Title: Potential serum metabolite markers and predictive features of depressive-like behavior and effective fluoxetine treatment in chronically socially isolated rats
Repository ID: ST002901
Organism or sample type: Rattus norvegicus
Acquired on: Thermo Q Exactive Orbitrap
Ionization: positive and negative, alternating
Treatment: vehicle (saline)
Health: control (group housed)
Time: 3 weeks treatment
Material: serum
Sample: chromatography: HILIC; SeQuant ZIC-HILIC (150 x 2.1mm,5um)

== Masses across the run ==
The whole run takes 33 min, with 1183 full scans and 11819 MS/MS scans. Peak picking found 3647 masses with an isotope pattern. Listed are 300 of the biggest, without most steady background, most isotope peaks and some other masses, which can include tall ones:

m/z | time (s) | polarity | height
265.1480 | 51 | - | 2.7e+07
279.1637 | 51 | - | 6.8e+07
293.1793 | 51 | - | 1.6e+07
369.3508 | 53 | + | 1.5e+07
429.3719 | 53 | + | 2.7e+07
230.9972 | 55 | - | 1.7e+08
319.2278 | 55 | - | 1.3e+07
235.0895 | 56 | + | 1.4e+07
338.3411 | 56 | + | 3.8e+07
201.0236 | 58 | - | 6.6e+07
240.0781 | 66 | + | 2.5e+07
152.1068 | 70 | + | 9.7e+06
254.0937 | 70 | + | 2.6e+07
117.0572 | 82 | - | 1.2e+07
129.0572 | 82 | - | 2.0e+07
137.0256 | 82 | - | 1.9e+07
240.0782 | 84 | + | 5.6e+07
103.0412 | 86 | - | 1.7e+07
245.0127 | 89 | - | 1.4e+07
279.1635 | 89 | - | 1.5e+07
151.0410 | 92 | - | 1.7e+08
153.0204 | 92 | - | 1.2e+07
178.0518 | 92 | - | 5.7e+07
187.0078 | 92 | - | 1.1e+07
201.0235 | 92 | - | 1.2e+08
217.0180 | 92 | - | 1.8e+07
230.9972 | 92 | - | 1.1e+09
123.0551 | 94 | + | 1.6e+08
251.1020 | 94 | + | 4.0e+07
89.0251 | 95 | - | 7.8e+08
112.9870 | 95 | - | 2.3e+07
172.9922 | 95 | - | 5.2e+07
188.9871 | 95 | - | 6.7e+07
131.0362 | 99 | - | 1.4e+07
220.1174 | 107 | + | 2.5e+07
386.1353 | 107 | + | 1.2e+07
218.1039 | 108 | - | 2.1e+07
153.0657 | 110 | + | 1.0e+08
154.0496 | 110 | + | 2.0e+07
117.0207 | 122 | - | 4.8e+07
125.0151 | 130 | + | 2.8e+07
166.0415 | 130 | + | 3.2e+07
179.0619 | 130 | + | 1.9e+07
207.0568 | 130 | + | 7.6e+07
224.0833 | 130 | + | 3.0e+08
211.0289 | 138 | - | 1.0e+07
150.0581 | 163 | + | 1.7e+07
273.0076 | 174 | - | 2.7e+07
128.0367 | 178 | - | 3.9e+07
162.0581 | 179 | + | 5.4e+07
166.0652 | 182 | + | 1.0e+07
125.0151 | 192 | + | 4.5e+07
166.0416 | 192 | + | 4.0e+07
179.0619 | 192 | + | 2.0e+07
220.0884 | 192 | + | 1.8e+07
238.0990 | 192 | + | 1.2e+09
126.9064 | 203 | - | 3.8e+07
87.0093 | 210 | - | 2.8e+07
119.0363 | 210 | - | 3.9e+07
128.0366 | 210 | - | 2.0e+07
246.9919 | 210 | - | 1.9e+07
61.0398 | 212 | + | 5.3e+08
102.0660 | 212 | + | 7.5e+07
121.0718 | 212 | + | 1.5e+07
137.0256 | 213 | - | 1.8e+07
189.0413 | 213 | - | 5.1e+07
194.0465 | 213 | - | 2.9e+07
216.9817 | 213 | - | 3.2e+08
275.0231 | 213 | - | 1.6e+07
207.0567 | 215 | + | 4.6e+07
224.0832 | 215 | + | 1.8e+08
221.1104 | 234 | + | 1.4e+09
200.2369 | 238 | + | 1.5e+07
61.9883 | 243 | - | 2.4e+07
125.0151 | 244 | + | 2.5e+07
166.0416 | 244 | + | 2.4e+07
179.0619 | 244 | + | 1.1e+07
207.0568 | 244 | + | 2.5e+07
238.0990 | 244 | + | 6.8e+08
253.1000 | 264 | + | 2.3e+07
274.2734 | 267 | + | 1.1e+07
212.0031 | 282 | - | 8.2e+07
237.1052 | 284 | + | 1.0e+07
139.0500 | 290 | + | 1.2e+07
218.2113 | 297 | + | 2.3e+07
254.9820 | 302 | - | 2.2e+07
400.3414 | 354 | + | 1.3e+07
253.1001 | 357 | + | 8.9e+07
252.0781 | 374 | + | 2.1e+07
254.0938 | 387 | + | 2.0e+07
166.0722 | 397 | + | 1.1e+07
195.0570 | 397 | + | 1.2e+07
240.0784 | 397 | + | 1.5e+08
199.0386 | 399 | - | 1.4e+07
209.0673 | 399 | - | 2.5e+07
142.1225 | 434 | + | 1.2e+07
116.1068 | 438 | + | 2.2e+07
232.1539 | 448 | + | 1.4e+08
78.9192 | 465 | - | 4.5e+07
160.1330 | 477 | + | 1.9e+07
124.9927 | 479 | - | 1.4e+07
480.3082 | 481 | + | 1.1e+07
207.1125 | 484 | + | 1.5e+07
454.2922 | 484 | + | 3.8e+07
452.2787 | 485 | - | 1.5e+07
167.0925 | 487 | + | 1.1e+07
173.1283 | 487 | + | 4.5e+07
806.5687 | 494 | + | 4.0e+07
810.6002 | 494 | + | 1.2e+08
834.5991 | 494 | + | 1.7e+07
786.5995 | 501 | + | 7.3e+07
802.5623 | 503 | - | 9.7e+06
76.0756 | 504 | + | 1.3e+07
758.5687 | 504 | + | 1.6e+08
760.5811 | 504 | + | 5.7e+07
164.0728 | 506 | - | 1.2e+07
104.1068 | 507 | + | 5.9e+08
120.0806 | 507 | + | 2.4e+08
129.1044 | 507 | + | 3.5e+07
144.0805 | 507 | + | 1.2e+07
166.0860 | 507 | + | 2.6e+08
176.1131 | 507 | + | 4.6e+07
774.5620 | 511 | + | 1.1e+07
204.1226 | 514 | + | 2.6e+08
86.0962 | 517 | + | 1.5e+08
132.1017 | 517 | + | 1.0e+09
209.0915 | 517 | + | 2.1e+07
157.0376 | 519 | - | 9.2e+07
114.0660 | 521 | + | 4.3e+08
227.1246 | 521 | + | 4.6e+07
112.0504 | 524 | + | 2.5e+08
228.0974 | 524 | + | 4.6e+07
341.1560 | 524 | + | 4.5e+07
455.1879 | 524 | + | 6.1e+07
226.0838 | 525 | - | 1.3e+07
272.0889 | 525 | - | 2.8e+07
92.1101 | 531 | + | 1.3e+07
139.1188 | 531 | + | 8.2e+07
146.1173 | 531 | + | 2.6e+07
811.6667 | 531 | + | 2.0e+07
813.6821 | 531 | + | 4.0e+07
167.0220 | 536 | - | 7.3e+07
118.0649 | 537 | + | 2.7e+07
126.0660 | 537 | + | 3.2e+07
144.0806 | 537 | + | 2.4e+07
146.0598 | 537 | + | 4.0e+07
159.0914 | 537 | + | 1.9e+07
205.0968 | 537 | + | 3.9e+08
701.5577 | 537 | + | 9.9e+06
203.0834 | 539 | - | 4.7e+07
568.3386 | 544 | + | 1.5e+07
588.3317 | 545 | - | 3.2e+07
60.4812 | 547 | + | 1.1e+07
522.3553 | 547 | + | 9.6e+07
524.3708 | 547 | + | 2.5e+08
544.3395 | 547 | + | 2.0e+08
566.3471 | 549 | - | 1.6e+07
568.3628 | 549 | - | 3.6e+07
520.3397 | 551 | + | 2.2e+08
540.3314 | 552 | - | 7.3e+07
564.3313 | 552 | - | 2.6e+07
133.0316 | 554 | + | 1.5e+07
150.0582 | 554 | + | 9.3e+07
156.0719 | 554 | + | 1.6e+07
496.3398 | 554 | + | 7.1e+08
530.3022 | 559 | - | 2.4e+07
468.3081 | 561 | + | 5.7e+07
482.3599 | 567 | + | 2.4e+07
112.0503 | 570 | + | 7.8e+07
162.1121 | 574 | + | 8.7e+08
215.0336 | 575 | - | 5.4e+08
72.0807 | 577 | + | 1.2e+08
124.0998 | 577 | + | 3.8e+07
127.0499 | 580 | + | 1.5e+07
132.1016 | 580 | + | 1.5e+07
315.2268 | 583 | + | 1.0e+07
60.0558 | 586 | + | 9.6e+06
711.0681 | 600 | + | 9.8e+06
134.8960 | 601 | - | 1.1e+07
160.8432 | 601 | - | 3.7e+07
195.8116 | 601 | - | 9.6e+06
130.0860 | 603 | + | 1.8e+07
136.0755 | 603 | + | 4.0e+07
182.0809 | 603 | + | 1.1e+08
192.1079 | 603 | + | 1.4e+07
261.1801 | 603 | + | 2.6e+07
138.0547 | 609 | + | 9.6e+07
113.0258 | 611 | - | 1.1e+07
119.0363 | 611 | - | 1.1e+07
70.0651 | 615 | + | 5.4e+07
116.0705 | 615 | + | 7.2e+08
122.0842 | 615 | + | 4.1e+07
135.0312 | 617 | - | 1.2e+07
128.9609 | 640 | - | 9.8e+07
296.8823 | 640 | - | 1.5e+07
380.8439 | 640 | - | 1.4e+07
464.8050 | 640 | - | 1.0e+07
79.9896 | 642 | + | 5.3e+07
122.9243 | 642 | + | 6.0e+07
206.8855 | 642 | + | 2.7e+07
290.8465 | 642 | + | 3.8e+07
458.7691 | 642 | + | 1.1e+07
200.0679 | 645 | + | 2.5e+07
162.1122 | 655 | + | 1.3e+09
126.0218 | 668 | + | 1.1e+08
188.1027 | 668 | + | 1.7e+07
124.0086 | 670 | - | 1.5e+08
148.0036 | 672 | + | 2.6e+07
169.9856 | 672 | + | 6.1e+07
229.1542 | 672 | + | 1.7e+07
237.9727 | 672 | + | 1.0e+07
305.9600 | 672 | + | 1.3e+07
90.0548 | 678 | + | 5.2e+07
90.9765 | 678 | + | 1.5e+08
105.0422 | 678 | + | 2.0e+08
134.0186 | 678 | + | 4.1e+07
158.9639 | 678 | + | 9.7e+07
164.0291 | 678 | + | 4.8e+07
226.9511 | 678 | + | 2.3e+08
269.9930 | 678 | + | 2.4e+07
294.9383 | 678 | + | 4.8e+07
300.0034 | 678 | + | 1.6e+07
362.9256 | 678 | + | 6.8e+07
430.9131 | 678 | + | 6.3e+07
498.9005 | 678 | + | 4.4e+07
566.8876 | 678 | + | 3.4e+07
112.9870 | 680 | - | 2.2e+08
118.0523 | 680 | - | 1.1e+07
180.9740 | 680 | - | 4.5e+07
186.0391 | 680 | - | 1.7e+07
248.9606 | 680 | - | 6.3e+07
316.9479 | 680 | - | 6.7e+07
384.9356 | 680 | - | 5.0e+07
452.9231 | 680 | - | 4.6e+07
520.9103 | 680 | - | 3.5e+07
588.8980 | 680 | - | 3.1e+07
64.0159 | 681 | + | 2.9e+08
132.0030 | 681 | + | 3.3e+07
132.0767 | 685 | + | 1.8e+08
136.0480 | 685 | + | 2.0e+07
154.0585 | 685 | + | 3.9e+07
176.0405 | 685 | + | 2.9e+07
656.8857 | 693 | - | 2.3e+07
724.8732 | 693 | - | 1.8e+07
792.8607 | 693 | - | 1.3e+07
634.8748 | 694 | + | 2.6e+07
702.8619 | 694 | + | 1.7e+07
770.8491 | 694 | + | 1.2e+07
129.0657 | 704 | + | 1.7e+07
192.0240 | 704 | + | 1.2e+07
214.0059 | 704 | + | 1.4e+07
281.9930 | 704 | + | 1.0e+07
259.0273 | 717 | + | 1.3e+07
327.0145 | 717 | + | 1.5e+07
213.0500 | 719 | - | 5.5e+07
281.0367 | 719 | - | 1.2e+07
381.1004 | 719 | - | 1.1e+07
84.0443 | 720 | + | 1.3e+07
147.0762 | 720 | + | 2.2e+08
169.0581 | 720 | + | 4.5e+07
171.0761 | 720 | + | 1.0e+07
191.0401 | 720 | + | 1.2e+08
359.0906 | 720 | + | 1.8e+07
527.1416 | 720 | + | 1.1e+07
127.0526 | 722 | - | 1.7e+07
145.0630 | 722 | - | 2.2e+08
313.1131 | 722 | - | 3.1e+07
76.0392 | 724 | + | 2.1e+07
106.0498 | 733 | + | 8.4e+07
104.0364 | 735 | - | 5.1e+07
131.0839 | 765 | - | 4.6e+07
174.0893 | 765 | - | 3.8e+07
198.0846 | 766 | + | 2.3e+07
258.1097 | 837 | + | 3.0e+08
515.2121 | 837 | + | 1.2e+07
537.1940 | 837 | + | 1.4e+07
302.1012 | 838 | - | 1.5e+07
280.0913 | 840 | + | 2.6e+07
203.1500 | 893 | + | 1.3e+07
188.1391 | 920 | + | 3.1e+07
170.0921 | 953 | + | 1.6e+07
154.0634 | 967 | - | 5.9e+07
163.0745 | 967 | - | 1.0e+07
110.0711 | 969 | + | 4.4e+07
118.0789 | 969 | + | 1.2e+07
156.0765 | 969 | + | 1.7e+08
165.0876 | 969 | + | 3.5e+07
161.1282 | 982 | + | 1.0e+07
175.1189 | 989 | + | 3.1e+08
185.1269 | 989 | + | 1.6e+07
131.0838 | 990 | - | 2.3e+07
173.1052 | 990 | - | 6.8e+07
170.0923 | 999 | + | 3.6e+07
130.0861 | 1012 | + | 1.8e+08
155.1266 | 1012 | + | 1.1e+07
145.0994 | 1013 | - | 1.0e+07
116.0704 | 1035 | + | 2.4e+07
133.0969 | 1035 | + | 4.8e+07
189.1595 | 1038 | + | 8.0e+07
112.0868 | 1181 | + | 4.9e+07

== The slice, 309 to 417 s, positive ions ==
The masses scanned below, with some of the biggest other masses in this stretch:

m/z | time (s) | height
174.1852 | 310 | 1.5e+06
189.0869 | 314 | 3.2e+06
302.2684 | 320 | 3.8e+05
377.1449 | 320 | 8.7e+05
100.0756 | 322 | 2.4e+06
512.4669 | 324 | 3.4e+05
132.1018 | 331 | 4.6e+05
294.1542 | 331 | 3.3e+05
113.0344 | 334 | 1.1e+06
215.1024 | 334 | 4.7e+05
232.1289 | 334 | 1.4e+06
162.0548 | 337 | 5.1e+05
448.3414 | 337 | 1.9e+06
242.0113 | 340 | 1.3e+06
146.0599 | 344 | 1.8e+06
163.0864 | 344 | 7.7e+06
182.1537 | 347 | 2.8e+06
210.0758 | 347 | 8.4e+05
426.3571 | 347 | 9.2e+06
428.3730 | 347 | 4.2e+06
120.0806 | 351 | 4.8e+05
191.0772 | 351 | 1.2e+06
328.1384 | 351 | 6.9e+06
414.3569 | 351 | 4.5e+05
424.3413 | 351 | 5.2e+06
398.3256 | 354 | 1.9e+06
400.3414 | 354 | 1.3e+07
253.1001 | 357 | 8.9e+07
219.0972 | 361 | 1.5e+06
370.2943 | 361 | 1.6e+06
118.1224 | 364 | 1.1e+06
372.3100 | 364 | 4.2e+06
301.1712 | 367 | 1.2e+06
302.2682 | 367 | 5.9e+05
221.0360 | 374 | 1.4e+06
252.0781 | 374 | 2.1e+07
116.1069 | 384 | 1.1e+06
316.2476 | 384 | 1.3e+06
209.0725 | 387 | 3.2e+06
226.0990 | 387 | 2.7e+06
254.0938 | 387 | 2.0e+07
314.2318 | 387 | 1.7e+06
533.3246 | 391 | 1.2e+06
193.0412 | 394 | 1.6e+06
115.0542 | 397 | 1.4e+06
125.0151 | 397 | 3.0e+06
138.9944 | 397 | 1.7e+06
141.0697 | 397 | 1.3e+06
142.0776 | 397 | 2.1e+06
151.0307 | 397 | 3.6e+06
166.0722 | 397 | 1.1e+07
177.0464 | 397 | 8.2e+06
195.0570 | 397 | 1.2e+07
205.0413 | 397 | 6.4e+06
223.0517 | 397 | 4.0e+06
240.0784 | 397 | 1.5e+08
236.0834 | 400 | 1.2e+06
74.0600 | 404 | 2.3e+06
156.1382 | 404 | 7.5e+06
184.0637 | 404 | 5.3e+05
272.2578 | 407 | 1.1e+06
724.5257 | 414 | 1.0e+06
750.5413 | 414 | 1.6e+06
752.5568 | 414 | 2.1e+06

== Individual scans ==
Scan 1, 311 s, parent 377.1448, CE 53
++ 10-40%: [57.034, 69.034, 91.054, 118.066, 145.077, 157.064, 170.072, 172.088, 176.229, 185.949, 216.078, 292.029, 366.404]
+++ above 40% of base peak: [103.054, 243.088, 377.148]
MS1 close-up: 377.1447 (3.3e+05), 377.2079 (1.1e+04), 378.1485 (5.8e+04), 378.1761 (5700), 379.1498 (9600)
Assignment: Level 3: C17H20N4O6 | [M+H]+ | Riboflavin or isomer | Cc1cc2nc3c(=O)[nH]c(=O)nc-3n(CC(O)C(O)C(O)CO)c2cc1C. Compound class: Pteridines and derivatives.
Assigned peaks:
  377.148: C17H21N4O6+ precursor
  243.088: C12H11N4O2+
  216.078: C11H10N3O2+
  172.088: C10H10N3+
  170.072: C10H8N3+
  145.077: C9H9N2+
  118.066: C8H8N+
  103.054: C8H7+
  91.054: C7H7+
  69.034: C4H5O+
  57.034: C3H5O+

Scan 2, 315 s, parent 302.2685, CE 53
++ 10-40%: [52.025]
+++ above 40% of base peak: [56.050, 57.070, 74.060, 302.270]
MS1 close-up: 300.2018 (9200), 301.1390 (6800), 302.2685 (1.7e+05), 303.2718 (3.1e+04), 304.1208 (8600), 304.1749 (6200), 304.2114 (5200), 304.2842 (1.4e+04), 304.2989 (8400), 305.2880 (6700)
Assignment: Ion formula C17H36NO3+; adduct and structure open. Estimated probability 0.94.
Assigned peaks:
  302.270: C17H36NO3+ precursor
  74.060: C3H8NO+
  57.070: C4H9+
  56.050: C3H6N+
Structure candidates for C17H35NO3 [M+H]+, most likely first:
  tridecyl (2S,3R)-2-amino-3-hydroxybutanoate, CCCCCCCCCCCCCOC(=O)C(N)C(C)O, p=12%
  (3-amino-2-hydroxypropyl) tetradecanoate, CCCCCCCCCCCCCC(=O)OCC(O)CN, p=4%
  none of these, p=84%

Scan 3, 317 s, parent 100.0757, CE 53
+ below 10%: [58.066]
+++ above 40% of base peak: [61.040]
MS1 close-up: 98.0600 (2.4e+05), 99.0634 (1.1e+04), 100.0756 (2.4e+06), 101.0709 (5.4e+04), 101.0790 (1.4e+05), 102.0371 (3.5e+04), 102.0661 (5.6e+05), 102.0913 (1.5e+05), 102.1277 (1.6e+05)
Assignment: Ion formula probably C5H10NO+. This scan alone may not settle the call. Much of the strong signal is not assigned to this ion.

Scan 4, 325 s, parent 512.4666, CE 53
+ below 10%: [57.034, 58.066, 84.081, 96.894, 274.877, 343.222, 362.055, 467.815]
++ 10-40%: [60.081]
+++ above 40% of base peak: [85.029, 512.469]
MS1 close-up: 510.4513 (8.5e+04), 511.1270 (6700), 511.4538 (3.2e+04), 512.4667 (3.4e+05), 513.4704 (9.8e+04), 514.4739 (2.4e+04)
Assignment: Ion formula C31H62NO4+; adduct and structure open. Estimated probability 1.00. Likely class: Fatty Acyls.
Assigned peaks:
  512.469: C31H62NO4+ precursor
  85.029: C4H5O2+
  84.081: C5H10N+
  60.081: C3H10N+
  58.066: C3H8N+
  57.034: C3H5O+

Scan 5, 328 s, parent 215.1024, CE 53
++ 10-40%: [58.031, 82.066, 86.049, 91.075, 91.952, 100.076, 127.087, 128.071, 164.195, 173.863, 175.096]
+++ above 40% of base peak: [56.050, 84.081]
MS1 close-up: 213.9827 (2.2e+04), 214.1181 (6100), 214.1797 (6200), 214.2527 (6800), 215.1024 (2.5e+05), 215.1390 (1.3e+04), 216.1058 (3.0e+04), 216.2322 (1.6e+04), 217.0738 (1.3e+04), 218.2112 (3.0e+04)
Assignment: Ion formula C9H15N2O4+; adduct and structure open. Estimated probability 1.00. Likely class: Carboxylic acids and derivatives.
Assigned peaks:
  128.071: C6H10NO2+ (loss of C3H5NO2)
  127.087: C6H11N2O+ (loss of C3H4O3)
  100.076: C5H10NO+
  91.075: C4H11O2+
  84.081: C5H10N+
  82.066: C5H8N+
  56.050: C3H6N+

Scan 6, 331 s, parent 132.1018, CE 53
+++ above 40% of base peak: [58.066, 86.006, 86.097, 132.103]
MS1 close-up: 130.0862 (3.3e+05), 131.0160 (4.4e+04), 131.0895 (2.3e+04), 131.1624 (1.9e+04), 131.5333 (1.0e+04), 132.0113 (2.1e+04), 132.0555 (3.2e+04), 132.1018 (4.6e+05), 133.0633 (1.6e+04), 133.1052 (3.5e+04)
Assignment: Ion formula C6H14NO2+; adduct and structure open. Estimated probability 0.99. Likely class: Carboxylic acids and derivatives.
Assigned peaks:
  132.103: C6H14NO2+ precursor
  86.097: C5H12N+ (loss of CH2O2)
  58.066: C3H8N+ (loss of C3H6O2)
Structure candidates for C6H13NO2 [M+H]+, most likely first:
  N,N-Diethylglycine, CCN(CC)CC(=O)O, p=30%
  Isoleucine, CCC(C)C(N)C(=O)O, p=5%
  [methyl(propyl)amino]methyl formate, CCCN(C)COC=O, p=3%
  none of these, p=62%

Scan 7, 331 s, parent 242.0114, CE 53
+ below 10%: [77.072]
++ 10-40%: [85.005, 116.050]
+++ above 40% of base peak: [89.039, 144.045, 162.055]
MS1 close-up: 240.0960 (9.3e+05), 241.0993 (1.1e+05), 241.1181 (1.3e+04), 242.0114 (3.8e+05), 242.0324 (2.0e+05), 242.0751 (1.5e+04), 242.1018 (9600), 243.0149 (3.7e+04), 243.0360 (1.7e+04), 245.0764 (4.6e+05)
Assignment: Ion C9H8NO5S+, likely [M+H]+ of C9H7NO5S; structure open. Estimated probability 0.99.
Assigned peaks:
  162.055: C9H8NO2+ (loss of SO3)
  144.045: C9H6NO+ (loss of H2O4S)
  116.050: C8H6N+
  89.039: C7H5+
Structure candidates for C9H7NO5S [M+H]+, most likely first:
  2,8-Quinolinediol 2-sulfate, O=S(=O)(O)Oc1ccc2cccc(O)c2n1, p=7%
  O=S(=O)(O)Oc1cc(O)c2ccccc2n1 (in silico), p=4%
  none of these, p=89%

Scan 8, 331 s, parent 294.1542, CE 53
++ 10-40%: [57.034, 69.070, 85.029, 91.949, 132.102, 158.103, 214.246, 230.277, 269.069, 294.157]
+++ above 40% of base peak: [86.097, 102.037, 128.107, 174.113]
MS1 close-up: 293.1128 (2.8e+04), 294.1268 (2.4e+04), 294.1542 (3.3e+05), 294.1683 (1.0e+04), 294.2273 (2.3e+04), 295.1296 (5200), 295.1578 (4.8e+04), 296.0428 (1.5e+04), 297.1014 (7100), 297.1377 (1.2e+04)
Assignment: Ion formula probably C12H24NO7+. This scan alone may not settle the call. Estimated probability 0.77.
Assigned peaks:
  294.157: C12H24NO7+ precursor
  174.113: C8H16NO3+
  132.102: C6H14NO2+
  128.107: C7H14NO+
  86.097: C5H12N+
  85.029: C4H5O2+
  69.070: C5H9+
  57.034: C3H5O+

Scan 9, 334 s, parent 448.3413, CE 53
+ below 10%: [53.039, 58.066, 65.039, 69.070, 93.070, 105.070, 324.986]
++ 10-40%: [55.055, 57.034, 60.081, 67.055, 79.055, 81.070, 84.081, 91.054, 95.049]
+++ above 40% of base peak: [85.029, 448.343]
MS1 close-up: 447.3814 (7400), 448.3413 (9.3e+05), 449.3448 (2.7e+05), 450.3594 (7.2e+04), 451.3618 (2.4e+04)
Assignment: Level 3: C27H45NO4 | [M+H]+ | CAR 20:4 or isomer. Compound class: acylcarnitine.
Assigned peaks:
  448.343: C27H46NO4+ precursor
  105.070: C8H9+
  93.070: C7H9+
  91.054: C7H7+
  85.029: C4H5O2+
  84.081: C5H10N+
  81.070: C6H9+
  79.055: C6H7+
  69.070: C5H9+
  67.055: C5H7+
  60.081: C3H10N+
  58.066: C3H8N+
  57.034: C3H5O+
  55.055: C4H7+

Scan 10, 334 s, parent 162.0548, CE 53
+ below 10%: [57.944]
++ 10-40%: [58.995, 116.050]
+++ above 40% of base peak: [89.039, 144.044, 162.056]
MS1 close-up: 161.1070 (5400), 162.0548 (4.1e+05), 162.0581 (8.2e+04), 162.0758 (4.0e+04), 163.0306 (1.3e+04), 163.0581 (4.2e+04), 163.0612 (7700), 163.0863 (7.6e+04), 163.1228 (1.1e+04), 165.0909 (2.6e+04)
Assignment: Ion formula C9H8NO2+; adduct and structure open. Estimated probability 1.00.
Assigned peaks:
  162.056: C9H8NO2+ precursor
  144.044: C9H6NO+ (loss of H2O)
  116.050: C8H6N+ (loss of CH2O2)
  89.039: C7H5+ (loss of C2H3NO2)

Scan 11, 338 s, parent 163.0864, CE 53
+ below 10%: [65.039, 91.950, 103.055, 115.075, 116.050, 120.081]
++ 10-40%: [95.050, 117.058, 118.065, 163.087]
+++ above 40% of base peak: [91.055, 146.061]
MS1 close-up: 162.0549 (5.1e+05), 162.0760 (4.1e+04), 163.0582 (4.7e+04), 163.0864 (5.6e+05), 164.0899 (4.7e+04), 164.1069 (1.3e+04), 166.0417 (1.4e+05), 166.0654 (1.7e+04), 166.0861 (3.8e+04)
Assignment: Ion formula C9H11N2O+; adduct and structure open. Estimated probability 1.00.
Assigned peaks:
  163.087: C9H11N2O+ precursor
  146.061: C9H8NO+ (loss of NH3)
  120.081: C8H10N+ (loss of HNCO)
  118.065: C8H8N+ (loss of CH3NO)
  117.058: C8H7N+•
  116.050: C8H6N+ (loss of CH5NO)
  103.055: C8H7+ (loss of CH4N2O)
  95.050: C6H7O+ (loss of C3H4N2)
  91.055: C7H7+ (loss of C2H4N2O)
  65.039: C5H5+ (loss of C4H6N2O)

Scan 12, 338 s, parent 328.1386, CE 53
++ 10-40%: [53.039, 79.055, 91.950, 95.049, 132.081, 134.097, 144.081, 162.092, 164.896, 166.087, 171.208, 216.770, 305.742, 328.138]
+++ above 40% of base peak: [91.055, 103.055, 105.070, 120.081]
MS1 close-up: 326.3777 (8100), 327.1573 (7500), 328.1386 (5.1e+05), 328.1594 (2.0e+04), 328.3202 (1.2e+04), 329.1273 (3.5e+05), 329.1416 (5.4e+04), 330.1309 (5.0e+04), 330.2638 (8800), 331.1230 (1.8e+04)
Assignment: Ion C15H22NO7+, likely [M+H]+ of C15H21NO7; structure open. Estimated probability 0.97.
Assigned peaks:
  328.138: C15H22NO7+ precursor
  166.087: C9H12NO2+
  162.092: C10H12NO+
  144.081: C10H10N+
  134.097: C9H12N+
  132.081: C9H10N+
  120.081: C8H10N+
  105.070: C8H9+
  103.055: C8H7+
  95.049: C6H7O+
  91.055: C7H7+
  79.055: C6H7+
  53.039: C4H5+
Structure candidates for C15H21NO7 [M+H]+, most likely first:
  O=CC(NC(Cc1ccccc1)C(=O)O)C(O)C(O)C(O)CO, p=13%
  O=C(O)C(Cc1ccccc1)NC1OC(CO)C(O)C(O)C1O (in silico), p=5%
  none of these, p=82%

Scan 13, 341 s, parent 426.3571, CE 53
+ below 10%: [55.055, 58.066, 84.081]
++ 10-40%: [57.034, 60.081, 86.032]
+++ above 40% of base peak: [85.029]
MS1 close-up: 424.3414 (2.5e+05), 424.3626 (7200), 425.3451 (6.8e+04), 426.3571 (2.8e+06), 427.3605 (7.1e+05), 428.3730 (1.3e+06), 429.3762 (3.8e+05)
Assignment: C25H47NO4, [M+H]+: CAR 18:1 or an isomer (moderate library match). Compound class: acylcarnitine.
Assigned peaks:
  85.029: C4H5O2+
  60.081: C3H10N+
  57.034: C3H5O+
  55.055: C4H7+

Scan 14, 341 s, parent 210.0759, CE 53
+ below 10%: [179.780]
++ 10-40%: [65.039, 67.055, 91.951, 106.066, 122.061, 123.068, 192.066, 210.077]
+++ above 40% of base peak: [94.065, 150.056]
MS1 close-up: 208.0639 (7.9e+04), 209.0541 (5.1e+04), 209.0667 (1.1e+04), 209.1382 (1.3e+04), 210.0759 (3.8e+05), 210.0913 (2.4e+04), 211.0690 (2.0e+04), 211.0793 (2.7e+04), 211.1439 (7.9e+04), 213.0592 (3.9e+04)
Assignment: Ion C10H12NO4+, likely [M+H]+ of C10H11NO4; structure open. Estimated probability 0.88. Likely class: Pyridines and derivatives.
Assigned peaks:
  210.077: C10H12NO4+ precursor
  192.066: C10H10NO3+ (loss of H2O)
  150.056: C8H8NO2+ (loss of C2H4O2)
  123.068: C7H9NO+•
  122.061: C7H8NO+ (loss of C3H4O3)
  106.066: C7H8N+
  94.065: C6H8N+
  67.055: C5H7+
  65.039: C5H5+
Structure candidates for C10H11NO4 [M+H]+, most likely first:
  (4-formyl-5-hydroxy-6-methyl-3-pyridinyl)methyl acetate, CC(=O)OCc1cnc(C)c(O)c1C=O (in silico), p=17%
  3-(4-formyl-5-hydroxy-6-methyl-3-pyridinyl)propanoic acid, Cc1ncc(CCC(=O)O)c(C=O)c1O, p=5%
  none of these, p=78%

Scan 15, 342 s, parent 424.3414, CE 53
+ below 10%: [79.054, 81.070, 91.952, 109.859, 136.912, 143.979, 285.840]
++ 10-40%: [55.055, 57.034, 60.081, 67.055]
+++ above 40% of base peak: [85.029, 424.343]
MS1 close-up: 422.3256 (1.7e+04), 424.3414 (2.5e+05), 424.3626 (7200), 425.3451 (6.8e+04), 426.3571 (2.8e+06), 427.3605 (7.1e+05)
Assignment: Ion formula C25H46NO4+; adduct and structure open. Estimated probability 1.00. Likely class: Fatty Acyls.
Assigned peaks:
  424.343: C25H46NO4+ precursor
  85.029: C4H5O2+
  81.070: C6H9+
  79.054: C6H7+
  67.055: C5H7+
  60.081: C3H10N+
  57.034: C3H5O+
  55.055: C4H7+

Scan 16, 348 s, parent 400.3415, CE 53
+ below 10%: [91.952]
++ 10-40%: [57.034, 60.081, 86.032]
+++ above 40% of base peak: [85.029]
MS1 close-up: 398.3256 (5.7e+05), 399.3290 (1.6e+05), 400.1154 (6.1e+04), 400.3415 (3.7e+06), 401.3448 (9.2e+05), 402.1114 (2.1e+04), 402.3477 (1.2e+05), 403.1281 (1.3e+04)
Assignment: Ion formula C23H46NO4+; adduct and structure open. Estimated probability 1.00. Likely class: Fatty Acyls.
Assigned peaks:
  85.029: C4H5O2+
  60.081: C3H10N+
  57.034: C3H5O+

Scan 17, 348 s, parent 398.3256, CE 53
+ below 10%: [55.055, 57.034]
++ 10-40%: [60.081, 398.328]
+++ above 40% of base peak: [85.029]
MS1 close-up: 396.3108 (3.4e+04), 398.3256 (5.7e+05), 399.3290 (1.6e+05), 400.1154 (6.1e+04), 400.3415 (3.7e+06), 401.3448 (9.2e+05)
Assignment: Ion formula C23H44NO4+; adduct and structure open. Estimated probability 1.00. Likely class: Fatty Acyls.
Assigned peaks:
  398.328: C23H44NO4+ precursor
  85.029: C4H5O2+
  60.081: C3H10N+
  57.034: C3H5O+
  55.055: C4H7+

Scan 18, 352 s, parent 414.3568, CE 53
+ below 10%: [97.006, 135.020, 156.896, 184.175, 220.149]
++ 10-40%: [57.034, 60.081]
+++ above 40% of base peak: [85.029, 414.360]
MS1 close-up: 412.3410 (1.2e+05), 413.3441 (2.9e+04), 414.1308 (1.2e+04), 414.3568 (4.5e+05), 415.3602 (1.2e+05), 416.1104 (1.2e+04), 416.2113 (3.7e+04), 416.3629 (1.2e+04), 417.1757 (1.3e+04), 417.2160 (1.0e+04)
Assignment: Ion formula C24H48NO4+; adduct and structure open. Estimated probability 1.00. Likely class: Fatty Acyls.
Assigned peaks:
  414.360: C24H48NO4+ precursor
  85.029: C4H5O2+
  60.081: C3H10N+
  57.034: C3H5O+

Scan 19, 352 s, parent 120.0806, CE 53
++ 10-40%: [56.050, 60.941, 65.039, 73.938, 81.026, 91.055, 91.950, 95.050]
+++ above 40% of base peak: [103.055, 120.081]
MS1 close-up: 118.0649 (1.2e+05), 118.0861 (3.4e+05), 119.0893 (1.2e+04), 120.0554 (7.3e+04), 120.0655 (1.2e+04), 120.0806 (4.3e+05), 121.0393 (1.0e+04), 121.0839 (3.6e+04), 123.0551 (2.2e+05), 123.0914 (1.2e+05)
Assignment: Ion formula C8H10N+; adduct and structure open. Estimated probability 1.00.
Assigned peaks:
  120.081: C8H10N+ precursor
  103.055: C8H7+ (loss of NH3)
  91.055: C7H7+ (loss of CH3N)
  65.039: C5H5+ (loss of C3H5N)
  56.050: C3H6N+ (loss of C5H4)

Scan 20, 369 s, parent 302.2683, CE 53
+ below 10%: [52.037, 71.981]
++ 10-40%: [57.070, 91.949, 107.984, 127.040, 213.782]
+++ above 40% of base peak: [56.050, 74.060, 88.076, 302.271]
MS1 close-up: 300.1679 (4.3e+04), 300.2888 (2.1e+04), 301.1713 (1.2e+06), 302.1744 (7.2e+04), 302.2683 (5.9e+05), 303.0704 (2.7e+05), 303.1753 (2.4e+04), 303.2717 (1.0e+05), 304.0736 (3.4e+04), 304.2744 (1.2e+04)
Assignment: Ion formula C17H36NO3+; adduct and structure open. Estimated probability 0.98.
Assigned peaks:
  302.271: C17H36NO3+ precursor
  88.076: C4H10NO+
  74.060: C3H8NO+
  57.070: C4H9+
  56.050: C3H6N+
Structure candidates for C17H35NO3 [M+H]+, most likely first:
  CCCCCCCCCCCCCNC(C(=O)O)C(C)O, p=27%
  3-hydroxy-2-(tetradecylamino)propanoic acid, CCCCCCCCCCCCCCNC(CO)C(=O)O, p=4%
  none of these, p=69%

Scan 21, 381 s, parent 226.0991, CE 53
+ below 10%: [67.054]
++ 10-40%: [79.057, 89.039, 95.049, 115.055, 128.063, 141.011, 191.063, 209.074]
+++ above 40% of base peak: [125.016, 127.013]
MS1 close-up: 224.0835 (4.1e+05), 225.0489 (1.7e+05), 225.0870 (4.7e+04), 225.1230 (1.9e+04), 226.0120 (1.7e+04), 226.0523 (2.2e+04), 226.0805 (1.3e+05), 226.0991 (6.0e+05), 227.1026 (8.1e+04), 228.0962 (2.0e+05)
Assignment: Ion formula C12H17ClNO+; adduct and structure open. Estimated probability 0.95.
Assigned peaks:
  209.074: C12H14ClO+ (loss of NH3)
  191.063: C12H12Cl+ (loss of H2O + NH3)
  141.011: C7H6ClO+ (loss of C5H11N)
  128.063: C10H8+•
  125.016: C7H6Cl+
  115.055: C9H7+
  95.049: C6H7O+
  89.039: C7H5+
  67.054: C5H7+

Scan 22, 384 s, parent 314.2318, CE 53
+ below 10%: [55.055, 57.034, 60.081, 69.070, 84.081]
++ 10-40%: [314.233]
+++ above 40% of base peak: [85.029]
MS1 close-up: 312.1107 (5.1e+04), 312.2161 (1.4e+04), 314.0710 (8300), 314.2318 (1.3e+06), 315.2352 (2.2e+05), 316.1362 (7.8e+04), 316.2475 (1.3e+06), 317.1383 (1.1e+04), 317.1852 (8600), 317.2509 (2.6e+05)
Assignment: Lipid: CAR 10:1 (C17H31NO4, [M+H]+).
Assigned peaks:
  314.233: C17H32NO4+ precursor
  85.029: C4H5O2+
  84.081: C5H10N+
  69.070: C5H9+
  60.081: C3H10N+
  57.034: C3H5O+
  55.055: C4H7+

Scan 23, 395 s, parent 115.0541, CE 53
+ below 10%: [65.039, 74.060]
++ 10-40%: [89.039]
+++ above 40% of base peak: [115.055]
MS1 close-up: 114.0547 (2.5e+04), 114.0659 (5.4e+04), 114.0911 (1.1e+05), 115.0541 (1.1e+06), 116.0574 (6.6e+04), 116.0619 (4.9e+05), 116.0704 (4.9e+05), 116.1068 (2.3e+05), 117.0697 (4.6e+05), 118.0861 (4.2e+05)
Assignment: Ion formula C9H7+; adduct and structure open. Estimated probability 0.99.
Assigned peaks:
  115.055: C9H7+ precursor
  89.039: C7H5+ (loss of C2H2)
  65.039: C5H5+ (loss of C4H2)

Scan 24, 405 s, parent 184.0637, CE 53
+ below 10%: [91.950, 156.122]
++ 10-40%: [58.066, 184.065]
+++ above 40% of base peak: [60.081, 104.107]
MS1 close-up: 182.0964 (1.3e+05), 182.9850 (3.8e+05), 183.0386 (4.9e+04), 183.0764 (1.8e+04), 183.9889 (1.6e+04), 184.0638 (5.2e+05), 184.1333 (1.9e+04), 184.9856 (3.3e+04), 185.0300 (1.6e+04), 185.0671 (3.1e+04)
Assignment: Likely choline sulfate, C[N+](C)(C)CCOS(=O)(=O)[O-] (C5H13NO4S, [M+H]+). Estimated probability 0.82. Likely class: Organic sulfuric acids and derivatives.
Assigned peaks:
  184.065: C5H14NO4S+ precursor
  104.107: C5H14NO+ choline
  60.081: C3H10N+ protonated trimethylamine
  58.066: C3H8N+ dimethyliminium
Structure candidates for C5H13NO4S [M+H]+, most likely first:
  choline sulfate, C[N+](C)(C)CCOS(=O)(=O)[O-], p=82%
  none of these, p=18%

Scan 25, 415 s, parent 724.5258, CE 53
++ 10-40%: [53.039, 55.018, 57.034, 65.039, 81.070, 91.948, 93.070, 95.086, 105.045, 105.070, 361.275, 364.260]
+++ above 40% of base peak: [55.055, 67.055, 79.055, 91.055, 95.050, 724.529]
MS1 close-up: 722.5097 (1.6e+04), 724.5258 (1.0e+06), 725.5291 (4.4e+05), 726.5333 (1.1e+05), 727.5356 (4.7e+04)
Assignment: Ion formula C41H75NO7P+; adduct and structure open. Estimated probability 0.96. Likely class: Glycerophospholipids.
Assigned peaks:
  724.529: C41H75NO7P+ precursor
  361.275: C23H37O3+
  105.070: C8H9+
  95.086: C7H11+
  95.050: C6H7O+
  93.070: C7H9+
  91.055: C7H7+
  81.070: C6H9+
  79.055: C6H7+
  67.055: C5H7+
  65.039: C5H5+
  57.034: C3H5O+
  55.055: C4H7+
  55.018: C3H3O+
  53.039: C4H5+

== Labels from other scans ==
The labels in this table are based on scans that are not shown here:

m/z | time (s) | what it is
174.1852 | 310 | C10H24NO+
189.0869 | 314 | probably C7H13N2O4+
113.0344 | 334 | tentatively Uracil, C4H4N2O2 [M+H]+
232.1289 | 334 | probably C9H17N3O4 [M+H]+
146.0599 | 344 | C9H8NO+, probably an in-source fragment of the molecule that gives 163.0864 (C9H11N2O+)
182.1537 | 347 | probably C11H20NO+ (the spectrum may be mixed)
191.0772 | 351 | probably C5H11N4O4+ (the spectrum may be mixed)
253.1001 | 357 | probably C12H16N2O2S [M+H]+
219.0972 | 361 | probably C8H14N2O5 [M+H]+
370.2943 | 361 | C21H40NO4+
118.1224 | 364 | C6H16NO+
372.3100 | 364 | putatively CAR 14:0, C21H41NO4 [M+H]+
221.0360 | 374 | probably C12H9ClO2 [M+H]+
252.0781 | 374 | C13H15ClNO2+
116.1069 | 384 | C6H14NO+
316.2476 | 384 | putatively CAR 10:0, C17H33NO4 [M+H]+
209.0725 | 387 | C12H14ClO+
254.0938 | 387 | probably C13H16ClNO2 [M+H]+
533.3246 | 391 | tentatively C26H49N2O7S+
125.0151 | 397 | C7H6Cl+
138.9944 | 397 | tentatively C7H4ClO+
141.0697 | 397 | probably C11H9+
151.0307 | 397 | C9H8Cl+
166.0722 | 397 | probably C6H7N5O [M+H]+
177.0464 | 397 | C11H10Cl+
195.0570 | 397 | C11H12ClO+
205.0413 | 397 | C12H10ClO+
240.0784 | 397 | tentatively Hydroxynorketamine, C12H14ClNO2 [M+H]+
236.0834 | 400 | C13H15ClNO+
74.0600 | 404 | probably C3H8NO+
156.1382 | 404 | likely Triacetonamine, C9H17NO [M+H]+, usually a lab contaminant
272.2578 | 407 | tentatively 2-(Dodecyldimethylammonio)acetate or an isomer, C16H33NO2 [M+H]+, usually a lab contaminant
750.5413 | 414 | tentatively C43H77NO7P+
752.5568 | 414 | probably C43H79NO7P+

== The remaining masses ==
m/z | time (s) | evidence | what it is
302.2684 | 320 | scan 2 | C17H36NO3+
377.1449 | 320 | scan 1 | tentatively Riboflavin or an isomer, C17H20N4O6 [M+H]+
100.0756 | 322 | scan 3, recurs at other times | tentatively C5H10NO+ (the spectrum may be mixed) (perhaps background, or a peak's tail)
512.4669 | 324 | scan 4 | C31H62NO4+
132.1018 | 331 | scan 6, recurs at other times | C6H14NO2+ (perhaps background, or a peak's tail)
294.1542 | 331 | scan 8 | tentatively C12H24NO7+
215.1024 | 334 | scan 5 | C9H15N2O4+
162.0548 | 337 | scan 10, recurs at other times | C9H8NO2+ (perhaps background, or a peak's tail)
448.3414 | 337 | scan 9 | tentatively CAR 20:4 or an isomer, C27H45NO4 [M+H]+
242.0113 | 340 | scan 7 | probably C9H7NO5S [M+H]+
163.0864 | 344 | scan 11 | C9H11N2O+
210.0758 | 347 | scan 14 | probably C10H11NO4 [M+H]+
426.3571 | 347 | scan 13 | tentatively CAR 18:1 or an isomer, C25H47NO4 [M+H]+
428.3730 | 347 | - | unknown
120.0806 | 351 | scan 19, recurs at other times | C8H10N+ (perhaps background, or a peak's tail)
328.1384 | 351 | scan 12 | probably C15H21NO7 [M+H]+
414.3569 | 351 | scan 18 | C24H48NO4+
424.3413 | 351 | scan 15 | C25H46NO4+
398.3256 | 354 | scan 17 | C23H44NO4+
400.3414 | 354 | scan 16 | C23H46NO4+
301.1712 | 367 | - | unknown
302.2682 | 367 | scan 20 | C17H36NO3+
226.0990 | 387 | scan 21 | C12H17ClNO+
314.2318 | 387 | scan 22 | CAR 10:1, C17H31NO4 [M+H]+
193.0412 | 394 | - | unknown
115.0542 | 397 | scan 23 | C9H7+
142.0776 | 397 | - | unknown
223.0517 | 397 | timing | probably [M+H-NH3]+ of the molecule that gives 240.0784 (tentatively Hydroxynorketamine)
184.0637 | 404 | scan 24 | likely choline sulfate, C5H13NO4S [M+H]+
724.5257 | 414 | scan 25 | C41H75NO7P+

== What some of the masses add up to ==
- At 397 s, 2 masses probably come from one molecule, tentatively Hydroxynorketamine (C12H14ClNO2): 240.0784 [M+H]+ and 223.0517 [M+H-NH3]+.